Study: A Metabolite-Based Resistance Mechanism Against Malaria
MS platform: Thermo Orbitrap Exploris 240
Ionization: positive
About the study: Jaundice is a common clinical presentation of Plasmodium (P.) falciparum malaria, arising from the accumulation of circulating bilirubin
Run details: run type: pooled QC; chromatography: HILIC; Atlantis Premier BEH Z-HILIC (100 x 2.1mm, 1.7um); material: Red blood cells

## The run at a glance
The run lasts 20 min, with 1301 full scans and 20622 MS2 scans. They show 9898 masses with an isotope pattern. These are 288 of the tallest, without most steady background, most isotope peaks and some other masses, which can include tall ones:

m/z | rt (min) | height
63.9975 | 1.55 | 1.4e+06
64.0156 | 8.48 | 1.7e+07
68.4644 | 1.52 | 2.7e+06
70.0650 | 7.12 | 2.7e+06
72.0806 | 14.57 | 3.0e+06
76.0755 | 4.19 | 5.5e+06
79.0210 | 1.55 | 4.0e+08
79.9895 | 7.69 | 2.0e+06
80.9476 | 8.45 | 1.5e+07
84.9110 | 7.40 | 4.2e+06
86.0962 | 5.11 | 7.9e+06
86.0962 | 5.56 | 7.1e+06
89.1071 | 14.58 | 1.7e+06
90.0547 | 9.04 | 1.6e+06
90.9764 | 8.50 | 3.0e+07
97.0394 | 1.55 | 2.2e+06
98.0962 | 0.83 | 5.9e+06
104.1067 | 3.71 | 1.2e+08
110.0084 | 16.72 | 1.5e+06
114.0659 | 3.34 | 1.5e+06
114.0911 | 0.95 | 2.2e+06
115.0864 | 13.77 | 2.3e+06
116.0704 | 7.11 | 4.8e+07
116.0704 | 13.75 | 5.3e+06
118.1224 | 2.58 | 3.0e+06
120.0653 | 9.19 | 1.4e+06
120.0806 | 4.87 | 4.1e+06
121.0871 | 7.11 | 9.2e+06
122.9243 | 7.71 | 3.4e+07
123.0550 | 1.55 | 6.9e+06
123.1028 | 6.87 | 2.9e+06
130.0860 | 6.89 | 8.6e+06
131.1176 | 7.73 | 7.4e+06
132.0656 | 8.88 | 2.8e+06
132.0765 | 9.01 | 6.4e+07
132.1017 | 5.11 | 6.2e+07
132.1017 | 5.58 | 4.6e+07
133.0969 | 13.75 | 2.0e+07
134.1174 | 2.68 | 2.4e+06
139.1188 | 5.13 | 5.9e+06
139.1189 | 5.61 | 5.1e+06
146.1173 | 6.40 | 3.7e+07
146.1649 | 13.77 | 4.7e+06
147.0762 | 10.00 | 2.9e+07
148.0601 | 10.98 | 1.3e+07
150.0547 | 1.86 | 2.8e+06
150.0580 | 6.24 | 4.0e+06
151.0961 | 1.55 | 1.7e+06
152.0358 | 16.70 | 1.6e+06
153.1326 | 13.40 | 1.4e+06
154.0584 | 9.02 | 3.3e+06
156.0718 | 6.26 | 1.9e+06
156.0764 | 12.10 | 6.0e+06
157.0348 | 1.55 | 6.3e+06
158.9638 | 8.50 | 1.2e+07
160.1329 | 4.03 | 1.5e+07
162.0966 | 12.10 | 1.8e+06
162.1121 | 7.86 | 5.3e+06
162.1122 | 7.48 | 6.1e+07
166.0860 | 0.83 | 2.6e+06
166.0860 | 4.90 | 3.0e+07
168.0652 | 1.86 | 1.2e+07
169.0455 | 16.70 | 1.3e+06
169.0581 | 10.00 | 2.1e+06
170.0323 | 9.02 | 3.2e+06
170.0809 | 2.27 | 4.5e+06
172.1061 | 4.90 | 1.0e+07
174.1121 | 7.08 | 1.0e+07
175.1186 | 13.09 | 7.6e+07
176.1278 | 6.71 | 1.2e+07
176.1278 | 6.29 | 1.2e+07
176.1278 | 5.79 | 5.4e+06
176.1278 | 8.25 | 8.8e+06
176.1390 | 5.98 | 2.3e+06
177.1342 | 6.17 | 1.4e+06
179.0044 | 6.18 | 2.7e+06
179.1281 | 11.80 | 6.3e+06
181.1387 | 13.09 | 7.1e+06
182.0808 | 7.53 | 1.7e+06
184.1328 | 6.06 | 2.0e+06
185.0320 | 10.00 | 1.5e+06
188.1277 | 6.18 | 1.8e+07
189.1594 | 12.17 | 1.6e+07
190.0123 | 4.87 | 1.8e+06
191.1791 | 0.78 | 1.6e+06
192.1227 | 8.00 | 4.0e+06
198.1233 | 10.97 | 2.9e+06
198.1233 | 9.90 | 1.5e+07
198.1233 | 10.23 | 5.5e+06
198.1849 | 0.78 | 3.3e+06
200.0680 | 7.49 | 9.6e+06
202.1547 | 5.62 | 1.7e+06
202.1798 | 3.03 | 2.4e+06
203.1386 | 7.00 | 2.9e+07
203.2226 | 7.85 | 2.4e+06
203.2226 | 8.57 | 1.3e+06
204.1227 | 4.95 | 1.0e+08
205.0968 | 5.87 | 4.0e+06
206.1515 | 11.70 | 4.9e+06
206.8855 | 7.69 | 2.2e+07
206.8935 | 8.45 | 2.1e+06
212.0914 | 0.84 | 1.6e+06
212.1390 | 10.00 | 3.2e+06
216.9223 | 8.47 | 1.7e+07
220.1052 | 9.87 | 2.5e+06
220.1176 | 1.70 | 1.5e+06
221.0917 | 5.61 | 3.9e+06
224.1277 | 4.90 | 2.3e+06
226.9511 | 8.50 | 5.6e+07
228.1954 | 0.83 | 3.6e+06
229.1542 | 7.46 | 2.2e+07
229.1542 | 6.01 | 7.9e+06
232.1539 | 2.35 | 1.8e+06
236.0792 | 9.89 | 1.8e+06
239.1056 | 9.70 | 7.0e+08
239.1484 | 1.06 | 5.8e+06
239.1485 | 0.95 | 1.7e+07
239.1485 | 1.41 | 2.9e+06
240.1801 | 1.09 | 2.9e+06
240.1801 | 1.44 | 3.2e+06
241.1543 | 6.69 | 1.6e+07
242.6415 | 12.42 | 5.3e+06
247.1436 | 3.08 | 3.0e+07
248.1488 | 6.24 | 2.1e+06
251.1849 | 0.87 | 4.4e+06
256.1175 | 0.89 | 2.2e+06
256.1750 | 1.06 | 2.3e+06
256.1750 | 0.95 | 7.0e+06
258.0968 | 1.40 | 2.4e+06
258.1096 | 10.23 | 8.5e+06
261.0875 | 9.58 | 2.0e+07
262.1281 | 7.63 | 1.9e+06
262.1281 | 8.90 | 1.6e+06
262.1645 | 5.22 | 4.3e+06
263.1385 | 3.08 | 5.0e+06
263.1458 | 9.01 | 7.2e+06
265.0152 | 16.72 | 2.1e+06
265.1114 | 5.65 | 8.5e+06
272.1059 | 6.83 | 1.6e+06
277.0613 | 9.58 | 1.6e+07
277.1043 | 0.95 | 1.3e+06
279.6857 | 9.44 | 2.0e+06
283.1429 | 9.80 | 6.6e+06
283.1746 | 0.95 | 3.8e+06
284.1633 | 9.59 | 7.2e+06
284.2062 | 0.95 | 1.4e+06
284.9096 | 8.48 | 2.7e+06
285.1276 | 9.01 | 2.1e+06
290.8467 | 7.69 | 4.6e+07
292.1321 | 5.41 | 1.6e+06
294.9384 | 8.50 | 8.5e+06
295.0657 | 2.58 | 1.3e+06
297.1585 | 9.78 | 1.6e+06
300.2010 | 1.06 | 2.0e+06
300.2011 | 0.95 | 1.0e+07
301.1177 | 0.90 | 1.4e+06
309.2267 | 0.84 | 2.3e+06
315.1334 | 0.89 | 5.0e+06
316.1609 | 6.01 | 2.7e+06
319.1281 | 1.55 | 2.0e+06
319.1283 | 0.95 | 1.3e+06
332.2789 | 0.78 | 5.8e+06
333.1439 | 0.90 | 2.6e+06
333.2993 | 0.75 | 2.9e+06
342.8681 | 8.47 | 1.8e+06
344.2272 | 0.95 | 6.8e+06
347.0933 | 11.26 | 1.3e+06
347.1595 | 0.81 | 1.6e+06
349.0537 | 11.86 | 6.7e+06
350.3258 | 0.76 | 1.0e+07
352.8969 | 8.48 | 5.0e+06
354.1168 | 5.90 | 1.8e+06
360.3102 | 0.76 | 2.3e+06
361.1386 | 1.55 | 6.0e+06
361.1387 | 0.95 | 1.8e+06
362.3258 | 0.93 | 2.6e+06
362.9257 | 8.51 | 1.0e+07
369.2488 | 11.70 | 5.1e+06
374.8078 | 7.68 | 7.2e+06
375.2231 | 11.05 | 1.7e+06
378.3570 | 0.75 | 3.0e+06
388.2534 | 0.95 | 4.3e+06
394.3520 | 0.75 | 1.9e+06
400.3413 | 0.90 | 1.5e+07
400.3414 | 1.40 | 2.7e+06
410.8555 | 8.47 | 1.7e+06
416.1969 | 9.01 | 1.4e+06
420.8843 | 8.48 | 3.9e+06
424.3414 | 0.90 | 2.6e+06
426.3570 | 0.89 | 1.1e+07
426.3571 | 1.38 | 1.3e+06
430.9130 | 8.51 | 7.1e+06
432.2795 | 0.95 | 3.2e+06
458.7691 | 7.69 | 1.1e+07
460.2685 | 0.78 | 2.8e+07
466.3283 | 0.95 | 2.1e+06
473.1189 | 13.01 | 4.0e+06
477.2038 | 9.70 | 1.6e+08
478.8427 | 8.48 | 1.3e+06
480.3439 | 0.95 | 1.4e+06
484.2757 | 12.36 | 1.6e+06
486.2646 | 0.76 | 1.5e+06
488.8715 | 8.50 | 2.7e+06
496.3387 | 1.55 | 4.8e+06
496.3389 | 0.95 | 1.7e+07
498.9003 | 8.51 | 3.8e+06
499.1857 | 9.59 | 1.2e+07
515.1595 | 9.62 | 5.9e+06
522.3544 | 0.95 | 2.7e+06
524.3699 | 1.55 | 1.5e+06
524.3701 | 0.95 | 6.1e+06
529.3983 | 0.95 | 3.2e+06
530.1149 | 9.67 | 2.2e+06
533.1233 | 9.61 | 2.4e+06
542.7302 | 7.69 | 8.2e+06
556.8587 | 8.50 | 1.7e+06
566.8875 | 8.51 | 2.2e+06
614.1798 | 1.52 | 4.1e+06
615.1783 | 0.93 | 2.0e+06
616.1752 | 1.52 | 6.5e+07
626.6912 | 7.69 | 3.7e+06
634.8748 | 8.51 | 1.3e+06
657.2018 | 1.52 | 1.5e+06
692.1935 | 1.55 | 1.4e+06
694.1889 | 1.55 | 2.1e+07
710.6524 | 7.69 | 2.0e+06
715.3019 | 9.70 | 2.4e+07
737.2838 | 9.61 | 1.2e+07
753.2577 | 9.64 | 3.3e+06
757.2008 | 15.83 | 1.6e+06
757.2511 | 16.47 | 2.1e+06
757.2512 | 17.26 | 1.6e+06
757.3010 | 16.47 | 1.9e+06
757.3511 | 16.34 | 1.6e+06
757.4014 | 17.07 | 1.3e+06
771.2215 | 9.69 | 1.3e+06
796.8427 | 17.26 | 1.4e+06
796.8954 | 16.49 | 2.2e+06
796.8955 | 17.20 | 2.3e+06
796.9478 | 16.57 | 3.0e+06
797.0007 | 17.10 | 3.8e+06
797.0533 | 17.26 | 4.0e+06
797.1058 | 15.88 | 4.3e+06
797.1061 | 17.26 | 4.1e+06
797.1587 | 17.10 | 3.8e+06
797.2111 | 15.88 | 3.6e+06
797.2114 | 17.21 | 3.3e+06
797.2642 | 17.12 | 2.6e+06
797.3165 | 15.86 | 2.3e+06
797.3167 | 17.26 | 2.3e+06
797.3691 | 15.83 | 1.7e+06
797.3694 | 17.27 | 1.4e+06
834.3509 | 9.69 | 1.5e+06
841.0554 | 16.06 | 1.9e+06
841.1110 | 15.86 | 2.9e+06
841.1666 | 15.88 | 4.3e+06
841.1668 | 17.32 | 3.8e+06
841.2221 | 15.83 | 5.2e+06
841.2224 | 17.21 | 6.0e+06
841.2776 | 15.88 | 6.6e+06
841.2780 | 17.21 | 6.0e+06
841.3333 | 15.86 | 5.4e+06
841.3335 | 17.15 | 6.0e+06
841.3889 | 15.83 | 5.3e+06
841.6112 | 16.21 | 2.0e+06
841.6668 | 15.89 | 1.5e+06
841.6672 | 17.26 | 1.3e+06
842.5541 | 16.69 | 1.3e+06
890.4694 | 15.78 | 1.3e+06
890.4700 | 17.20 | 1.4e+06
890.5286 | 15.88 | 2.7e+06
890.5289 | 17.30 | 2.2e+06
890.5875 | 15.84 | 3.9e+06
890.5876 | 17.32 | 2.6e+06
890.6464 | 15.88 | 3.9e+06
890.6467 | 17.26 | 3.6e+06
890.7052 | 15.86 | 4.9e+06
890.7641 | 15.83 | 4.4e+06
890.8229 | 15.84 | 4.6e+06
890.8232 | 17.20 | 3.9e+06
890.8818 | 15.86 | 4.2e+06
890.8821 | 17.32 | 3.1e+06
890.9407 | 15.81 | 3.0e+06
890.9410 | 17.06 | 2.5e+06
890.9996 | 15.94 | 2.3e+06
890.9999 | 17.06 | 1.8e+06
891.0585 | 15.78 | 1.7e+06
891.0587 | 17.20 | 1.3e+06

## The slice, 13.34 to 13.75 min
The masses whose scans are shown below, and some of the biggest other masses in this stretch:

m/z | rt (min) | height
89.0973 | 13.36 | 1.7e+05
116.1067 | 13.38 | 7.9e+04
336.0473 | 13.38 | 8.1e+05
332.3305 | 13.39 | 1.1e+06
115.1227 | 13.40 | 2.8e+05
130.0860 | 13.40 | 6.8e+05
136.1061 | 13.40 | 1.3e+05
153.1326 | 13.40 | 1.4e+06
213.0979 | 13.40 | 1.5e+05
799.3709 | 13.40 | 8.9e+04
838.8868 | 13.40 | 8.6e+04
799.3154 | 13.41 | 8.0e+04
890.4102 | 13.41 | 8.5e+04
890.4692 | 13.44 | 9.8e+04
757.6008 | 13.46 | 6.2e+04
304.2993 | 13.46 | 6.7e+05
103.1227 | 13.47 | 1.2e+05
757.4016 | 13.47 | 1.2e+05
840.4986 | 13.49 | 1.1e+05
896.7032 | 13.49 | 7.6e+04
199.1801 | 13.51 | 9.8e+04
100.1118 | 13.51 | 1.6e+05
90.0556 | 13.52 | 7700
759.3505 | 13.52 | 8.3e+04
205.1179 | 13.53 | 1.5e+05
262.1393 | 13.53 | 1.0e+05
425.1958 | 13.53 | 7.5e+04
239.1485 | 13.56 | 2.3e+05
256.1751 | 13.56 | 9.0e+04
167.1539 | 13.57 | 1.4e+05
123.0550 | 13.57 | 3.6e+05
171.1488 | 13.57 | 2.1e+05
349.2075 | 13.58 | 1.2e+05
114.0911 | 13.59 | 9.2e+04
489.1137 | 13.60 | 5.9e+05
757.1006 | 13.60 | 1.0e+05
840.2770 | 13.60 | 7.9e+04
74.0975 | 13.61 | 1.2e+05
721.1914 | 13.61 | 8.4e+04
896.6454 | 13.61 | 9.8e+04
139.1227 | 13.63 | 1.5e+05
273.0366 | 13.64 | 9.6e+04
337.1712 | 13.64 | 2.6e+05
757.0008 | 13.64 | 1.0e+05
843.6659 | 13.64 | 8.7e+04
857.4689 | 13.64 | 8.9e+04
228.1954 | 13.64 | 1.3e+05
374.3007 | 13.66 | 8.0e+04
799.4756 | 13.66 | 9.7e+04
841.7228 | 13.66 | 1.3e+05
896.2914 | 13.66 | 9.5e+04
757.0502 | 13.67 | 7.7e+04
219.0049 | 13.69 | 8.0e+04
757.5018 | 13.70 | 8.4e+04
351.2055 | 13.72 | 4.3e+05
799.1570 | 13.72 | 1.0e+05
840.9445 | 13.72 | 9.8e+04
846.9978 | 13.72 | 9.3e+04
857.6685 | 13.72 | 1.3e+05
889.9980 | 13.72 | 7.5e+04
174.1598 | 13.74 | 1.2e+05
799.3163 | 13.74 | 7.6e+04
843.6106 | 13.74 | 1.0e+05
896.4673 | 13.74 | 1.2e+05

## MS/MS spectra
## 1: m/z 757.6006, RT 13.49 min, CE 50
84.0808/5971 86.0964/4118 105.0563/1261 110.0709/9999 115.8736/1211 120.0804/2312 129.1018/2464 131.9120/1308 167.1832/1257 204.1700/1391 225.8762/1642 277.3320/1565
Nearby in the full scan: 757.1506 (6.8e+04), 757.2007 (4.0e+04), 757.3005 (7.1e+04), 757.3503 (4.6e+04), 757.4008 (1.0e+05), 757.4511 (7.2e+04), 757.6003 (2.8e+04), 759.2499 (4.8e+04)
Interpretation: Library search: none. No formula scored well. Fragments with one fitting formula: 129.1018 C6H13N2O+, 120.0804 C8H10N+, 110.0709 C5H8N3+, 86.0964 C5H12N+, 84.0808 C5H10N+. The spectrum may be mixed.

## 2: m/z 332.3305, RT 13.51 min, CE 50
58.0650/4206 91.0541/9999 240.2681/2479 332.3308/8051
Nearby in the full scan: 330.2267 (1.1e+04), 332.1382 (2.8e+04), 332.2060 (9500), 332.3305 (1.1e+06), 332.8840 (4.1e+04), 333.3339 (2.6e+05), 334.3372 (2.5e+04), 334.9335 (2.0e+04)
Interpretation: The ion is C23H42N+. Likely class: Benzene and substituted derivatives.
Annotated peaks: 332.3308: precursor | 240.2681: C16H34N+ | 91.0541: C7H7+ | 58.0650: C3H8N+

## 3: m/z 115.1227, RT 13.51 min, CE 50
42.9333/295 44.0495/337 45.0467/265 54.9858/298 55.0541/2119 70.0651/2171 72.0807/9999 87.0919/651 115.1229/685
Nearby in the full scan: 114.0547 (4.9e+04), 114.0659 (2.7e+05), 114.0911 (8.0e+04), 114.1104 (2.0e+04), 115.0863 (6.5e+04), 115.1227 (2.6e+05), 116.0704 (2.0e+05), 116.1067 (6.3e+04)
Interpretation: Ion C6H15N2+, likely [M+H]+ of C6H14N2; structure open.
Possible structures for C6H14N2 [M+H]+ (probability): 2,4,5-trimethylimidazolidine, CC1NC(C)C(C)N1, p=0.05 | 2-methyl-1,3-diazepane, CC1NCCCCN1, p=0.04 | N'-ethenylbutane-1,4-diamine, C=CNCCCCN, p=0.04 | 2-(aziridin-1-yl)-2-methylpropan-1-amine, CC(C)(CN)N1CC1, p=0.03 | something else, p=0.84
Annotated peaks: 115.1229: precursor | 87.0919: C4H11N2+ | 72.0807: C4H10N+ | 70.0651: C4H8N+ | 55.0541: C4H7+

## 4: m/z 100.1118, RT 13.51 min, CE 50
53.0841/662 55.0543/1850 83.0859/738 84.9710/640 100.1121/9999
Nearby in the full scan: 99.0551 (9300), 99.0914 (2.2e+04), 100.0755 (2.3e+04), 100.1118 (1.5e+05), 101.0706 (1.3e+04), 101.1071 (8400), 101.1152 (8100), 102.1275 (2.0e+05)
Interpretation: The ion is C6H14N+.
Annotated peaks: 100.1121: precursor | 83.0859: C6H11+ | 55.0543: C4H7+

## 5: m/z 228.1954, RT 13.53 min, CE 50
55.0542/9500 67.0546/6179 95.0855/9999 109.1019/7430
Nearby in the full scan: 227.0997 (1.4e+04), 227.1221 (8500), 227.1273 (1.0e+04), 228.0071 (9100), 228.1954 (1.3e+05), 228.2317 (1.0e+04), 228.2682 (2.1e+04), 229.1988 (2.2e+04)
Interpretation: The ion is C13H26NO2+.
Annotated peaks: 109.1019: C8H13+ | 95.0855: C7H11+ | 67.0546: C5H7+ | 55.0542: C4H7+

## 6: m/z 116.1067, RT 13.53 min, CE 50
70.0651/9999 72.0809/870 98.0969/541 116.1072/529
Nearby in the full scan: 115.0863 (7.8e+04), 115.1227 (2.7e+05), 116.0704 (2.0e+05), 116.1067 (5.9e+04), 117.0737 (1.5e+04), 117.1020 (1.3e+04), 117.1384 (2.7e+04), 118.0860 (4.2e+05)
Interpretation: The ion is C6H14NO+.
Annotated peaks: 116.1072: precursor | 98.0969: C6H12N+ | 72.0809: C4H10N+ | 70.0651: C4H8N+

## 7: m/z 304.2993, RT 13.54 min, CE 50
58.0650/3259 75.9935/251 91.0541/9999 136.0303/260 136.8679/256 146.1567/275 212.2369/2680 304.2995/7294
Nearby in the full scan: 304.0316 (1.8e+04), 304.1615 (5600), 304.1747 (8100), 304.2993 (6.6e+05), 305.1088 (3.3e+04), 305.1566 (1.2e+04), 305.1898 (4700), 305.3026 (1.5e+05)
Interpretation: The ion is C21H38N+. Likely class: Benzene and substituted derivatives.
Annotated peaks: 304.2995: precursor | 212.2369: C14H30N+ | 91.0541: C7H7+ | 58.0650: C3H8N+

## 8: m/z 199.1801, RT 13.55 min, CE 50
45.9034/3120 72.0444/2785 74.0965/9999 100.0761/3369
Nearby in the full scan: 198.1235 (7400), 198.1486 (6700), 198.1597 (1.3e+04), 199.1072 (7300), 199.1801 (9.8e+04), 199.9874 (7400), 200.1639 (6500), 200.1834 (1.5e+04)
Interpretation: Ion C11H23N2O+, likely [M+H]+ of C11H22N2O; structure open.
Possible structures for C11H22N2O [M+H]+ (probability): 3-cyclohexyl-1,1-diethylurea, CCN(CC)C(=O)NC1CCCCC1, p=0.20 | something else, p=0.80
Annotated peaks: 100.0761: C5H10NO+ | 74.0965: C4H12N+ | 72.0444: C3H6NO+

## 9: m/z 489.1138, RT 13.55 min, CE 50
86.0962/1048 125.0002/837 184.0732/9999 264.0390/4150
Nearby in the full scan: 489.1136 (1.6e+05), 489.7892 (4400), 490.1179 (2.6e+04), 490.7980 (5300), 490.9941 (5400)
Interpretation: The ion is C14H27N4O11P2+. Likely class: Pyrimidine nucleotides.
Annotated peaks: 264.0390: C5H16NO7P2+ | 184.0732: C5H15NO4P+ | 86.0962: C5H12N+

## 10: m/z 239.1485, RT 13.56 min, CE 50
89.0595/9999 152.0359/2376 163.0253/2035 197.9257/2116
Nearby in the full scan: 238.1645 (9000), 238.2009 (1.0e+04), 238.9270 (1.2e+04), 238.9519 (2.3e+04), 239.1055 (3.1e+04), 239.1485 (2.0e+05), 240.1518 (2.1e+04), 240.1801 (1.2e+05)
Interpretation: The ion is C10H23O6+.
Possible structures for C10H22O6 [M+H]+ (probability): pentaethylene glycol, OCCOCCOCCOCCOCCO, p=0.47 | something else, p=0.53
Annotated peaks: 89.0595: C4H9O2+

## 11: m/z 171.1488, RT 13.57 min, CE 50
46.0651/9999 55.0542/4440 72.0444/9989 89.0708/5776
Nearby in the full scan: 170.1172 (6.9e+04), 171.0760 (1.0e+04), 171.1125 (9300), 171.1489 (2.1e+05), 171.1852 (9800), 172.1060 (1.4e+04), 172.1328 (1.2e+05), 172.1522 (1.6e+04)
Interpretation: Ion C9H19N2O+, likely [M+H]+ of C9H18N2O; structure open.
Possible structures for C9H18N2O [M+H]+ (probability): 3-Cyclohexyl-1,1-dimethylurea, CN(C)C(=O)NC1CCCCC1, p=0.31 | something else, p=0.69
Annotated peaks: 89.0708: C3H9N2O+ | 72.0444: C3H6NO+ | 55.0542: C4H7+ | 46.0651: C2H8N+

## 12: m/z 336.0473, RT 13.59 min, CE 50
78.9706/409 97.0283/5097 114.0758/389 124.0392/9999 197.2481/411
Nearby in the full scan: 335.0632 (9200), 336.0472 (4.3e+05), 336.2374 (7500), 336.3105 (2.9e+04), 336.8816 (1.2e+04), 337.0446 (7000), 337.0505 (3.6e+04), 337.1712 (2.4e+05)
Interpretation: C11H14NO9P, seen as [M+H]+; assigned to nicotinate mononucleotide, O=C([O-])c1ccc[n+](C2OC(COP(=O)(O)O)C(O)C2O)c1.
Possible structures for C11H14NO9P [M+H]+ (probability): nicotinate mononucleotide, O=C([O-])c1ccc[n+](C2OC(COP(=O)(O)O)C(O)C2O)c1, p=0.92 | something else, p=0.08
Annotated peaks: 124.0392: C6H6NO2+ (piece *[n+]1cccc(C(=O)[O-])c1) | 97.0283: C5H5O2+

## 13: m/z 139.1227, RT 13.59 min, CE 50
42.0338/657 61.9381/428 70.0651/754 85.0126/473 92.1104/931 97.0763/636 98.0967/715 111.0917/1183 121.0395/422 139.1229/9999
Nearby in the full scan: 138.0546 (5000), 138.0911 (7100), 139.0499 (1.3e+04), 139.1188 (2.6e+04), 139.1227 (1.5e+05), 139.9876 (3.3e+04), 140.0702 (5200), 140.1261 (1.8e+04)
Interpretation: The ion is C8H15N2+.
Annotated peaks: 139.1229: precursor | 111.0917: C6H11N2+ | 98.0967: C6H12N+ | 97.0763: C5H9N2+ | 70.0651: C4H8N+ | 42.0338: C2H4N+

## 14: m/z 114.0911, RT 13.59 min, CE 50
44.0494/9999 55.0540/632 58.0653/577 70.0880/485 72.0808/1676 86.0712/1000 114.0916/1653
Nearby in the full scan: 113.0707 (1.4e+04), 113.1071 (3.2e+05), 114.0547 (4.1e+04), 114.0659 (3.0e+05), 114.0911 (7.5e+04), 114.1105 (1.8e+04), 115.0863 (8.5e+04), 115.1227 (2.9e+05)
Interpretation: The ion is C6H12NO+.
Annotated peaks: 114.0916: precursor | 72.0808: C4H10N+ | 58.0653: C3H8N+ | 55.0540: C4H7+ | 44.0494: C2H6N+

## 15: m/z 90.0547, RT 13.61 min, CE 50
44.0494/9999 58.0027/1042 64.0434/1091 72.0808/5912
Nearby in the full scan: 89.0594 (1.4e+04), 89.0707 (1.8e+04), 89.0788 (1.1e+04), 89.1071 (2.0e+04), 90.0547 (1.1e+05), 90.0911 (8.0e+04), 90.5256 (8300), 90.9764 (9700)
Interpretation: Ion C3H8NO2+, likely [M+H]+ of C3H7NO2; structure open. Likely class: Carboxylic acids and derivatives.
Possible structures for C3H7NO2 [M+H]+ (probability): Alanine, CC(N)C(=O)O, p=0.21 | Sarcosine, CNCC(=O)O, p=0.10 | something else, p=0.69
Annotated peaks: 44.0494: C2H6N+

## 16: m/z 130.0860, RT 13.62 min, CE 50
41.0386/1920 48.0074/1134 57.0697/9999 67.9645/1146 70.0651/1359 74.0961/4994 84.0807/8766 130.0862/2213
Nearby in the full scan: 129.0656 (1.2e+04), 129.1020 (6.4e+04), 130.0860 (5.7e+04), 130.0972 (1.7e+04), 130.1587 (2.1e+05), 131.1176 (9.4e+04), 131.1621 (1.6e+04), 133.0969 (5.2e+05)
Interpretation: Ion C6H12NO2+, likely [M+H]+ of C6H11NO2; structure open.
Possible structures for C6H11NO2 [M+H]+ (probability): Pipecolic acid, O=C(O)C1CCCCN1, p=0.21 | 2-imino-4-methylpentanoic acid, CC(C)CC(=N)C(=O)O, p=0.03 | something else, p=0.76
Annotated peaks: 130.0862: precursor | 84.0807: C5H10N+ | 74.0961: C4H12N+ | 70.0651: C4H8N+ | 57.0697: C4H9+ | 41.0386: C3H5+

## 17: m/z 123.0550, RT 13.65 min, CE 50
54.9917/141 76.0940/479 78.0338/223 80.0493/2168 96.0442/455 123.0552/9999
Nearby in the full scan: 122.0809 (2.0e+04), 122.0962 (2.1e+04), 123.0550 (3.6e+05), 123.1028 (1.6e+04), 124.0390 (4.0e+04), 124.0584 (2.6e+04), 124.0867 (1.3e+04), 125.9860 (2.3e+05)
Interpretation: Ion C6H7N2O+, likely [M+H]+ of C6H6N2O; structure open.
Possible structures for C6H6N2O [M+H]+ (probability): Nicotinamide, NC(=O)c1cccnc1, p=0.49 | Isonicotinamide, NC(=O)c1ccncc1, p=0.14 | something else, p=0.37
Annotated peaks: 123.0552: precursor | 96.0442: C5H6NO+ | 80.0493: C5H6N+ | 78.0338: C5H4N+

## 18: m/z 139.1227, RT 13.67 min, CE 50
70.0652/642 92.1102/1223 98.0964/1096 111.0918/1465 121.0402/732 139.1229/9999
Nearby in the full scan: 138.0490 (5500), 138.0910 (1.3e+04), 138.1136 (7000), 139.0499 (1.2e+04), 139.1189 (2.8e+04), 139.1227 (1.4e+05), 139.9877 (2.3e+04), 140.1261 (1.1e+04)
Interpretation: The ion is C8H15N2+.
Annotated peaks: 139.1229: precursor | 111.0918: C6H11N2+ | 98.0964: C6H12N+ | 70.0652: C4H8N+

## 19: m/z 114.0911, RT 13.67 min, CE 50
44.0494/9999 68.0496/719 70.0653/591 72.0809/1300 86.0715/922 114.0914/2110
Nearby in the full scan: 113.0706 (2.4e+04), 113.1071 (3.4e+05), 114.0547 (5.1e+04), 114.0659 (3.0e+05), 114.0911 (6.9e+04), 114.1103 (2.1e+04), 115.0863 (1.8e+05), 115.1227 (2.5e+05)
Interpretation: The ion is C6H12NO+.
Annotated peaks: 114.0914: precursor | 72.0809: C4H10N+ | 70.0653: C4H8N+ | 68.0496: C4H6N+ | 44.0494: C2H6N+

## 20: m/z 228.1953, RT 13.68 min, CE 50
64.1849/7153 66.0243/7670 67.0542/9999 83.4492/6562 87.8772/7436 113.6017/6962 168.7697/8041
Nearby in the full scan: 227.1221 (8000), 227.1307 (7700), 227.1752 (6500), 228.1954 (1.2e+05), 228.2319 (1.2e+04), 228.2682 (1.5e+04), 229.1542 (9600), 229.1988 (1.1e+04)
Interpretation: The ion is C13H26NO2+. Much of the strong signal is not assigned to this ion.

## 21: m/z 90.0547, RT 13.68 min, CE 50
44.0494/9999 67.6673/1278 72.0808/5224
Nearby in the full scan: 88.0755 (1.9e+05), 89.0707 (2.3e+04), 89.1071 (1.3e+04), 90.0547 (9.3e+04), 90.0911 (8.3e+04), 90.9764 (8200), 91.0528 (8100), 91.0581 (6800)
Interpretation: Ion C3H8NO2+, likely [M+H]+ of C3H7NO2; structure open.
Possible structures for C3H7NO2 [M+H]+ (probability): Alanine, CC(N)C(=O)O, p=0.25 | Sarcosine, CNCC(=O)O, p=0.13 | something else, p=0.62
Annotated peaks: 44.0494: C2H6N+

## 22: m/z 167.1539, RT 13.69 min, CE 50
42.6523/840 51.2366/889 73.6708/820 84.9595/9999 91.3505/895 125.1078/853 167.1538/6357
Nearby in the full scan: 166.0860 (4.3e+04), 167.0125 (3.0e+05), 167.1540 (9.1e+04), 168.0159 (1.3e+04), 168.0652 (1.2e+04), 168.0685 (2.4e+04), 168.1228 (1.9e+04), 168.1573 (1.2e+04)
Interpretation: Reads as inorganic or metal-containing ion. A better scan would help confirm this. The spectrum may be mixed.

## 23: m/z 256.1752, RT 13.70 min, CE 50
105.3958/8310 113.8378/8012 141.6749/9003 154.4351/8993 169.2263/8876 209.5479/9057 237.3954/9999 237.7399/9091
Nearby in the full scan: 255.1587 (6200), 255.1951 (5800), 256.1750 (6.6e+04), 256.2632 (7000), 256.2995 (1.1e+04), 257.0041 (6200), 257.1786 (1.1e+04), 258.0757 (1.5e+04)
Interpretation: The ion is C10H26NO6+. This ion alone may not settle the call. Much of the strong signal is not assigned to this ion.

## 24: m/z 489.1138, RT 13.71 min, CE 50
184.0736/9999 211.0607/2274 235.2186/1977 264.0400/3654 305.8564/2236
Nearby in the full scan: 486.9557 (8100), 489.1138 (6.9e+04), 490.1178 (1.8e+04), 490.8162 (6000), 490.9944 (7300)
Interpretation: The ion is C14H27N4O11P2+. Likely class: Pyrimidine nucleotides.
Annotated peaks: 184.0736: C5H15NO4P+

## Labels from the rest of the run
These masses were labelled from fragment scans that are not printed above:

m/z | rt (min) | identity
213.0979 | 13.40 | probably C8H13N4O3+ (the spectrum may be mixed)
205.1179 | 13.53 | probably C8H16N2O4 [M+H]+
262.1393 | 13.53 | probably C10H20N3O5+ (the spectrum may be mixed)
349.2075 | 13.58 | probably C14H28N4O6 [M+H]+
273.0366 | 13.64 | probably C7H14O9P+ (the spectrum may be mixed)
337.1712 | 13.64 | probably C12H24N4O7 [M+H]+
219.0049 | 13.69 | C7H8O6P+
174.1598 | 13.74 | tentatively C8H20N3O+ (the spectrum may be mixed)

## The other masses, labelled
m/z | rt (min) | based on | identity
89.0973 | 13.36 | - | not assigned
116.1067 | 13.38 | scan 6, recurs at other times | C6H14NO+ (perhaps background, or a peak's tail)
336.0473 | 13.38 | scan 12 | nicotinate mononucleotide, C11H14NO9P [M+H]+
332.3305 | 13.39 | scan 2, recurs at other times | C23H42N+ (perhaps background, or a peak's tail)
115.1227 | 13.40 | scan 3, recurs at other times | probably C6H14N2 [M+H]+ (perhaps background, or a peak's tail)
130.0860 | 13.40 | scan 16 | probably C6H11NO2 [M+H]+
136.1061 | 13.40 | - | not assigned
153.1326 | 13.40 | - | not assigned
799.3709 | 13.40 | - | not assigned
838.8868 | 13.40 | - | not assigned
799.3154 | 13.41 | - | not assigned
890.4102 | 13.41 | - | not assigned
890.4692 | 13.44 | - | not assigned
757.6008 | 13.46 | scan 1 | not assigned
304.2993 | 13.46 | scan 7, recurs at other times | C21H38N+ (perhaps background, or a peak's tail)
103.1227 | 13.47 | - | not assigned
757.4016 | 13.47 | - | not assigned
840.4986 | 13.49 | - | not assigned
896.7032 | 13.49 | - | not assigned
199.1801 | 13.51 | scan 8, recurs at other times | probably C11H22N2O [M+H]+ (perhaps background, or a peak's tail)
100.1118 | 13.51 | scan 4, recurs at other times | C6H14N+ (perhaps background, or a peak's tail)
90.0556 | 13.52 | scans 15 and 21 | probably C3H7NO2 [M+H]+
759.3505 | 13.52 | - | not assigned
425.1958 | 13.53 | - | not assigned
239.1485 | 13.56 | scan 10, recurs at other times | C10H23O6+ (perhaps background, or a peak's tail)
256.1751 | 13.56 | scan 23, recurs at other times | probably C10H26NO6+ (the spectrum may be mixed) (perhaps background, or a peak's tail)
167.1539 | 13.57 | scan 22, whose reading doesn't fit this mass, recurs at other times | not assigned (perhaps background, or a peak's tail)
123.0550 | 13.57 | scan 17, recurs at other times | probably C6H6N2O [M+H]+ (perhaps background, or a peak's tail)
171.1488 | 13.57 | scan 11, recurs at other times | probably C9H18N2O [M+H]+ (perhaps background, or a peak's tail)
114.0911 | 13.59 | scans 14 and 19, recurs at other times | C6H12NO+ (perhaps background, or a peak's tail)
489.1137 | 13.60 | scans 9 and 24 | C14H27N4O11P2+
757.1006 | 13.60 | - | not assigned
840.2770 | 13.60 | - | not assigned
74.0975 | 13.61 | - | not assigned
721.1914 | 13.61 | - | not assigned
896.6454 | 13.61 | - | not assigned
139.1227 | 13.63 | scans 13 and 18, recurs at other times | C8H15N2+ (perhaps background, or a peak's tail)
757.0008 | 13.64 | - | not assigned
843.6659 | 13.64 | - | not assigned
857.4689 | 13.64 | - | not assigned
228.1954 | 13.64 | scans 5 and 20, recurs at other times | C13H26NO2+ (perhaps background, or a peak's tail)
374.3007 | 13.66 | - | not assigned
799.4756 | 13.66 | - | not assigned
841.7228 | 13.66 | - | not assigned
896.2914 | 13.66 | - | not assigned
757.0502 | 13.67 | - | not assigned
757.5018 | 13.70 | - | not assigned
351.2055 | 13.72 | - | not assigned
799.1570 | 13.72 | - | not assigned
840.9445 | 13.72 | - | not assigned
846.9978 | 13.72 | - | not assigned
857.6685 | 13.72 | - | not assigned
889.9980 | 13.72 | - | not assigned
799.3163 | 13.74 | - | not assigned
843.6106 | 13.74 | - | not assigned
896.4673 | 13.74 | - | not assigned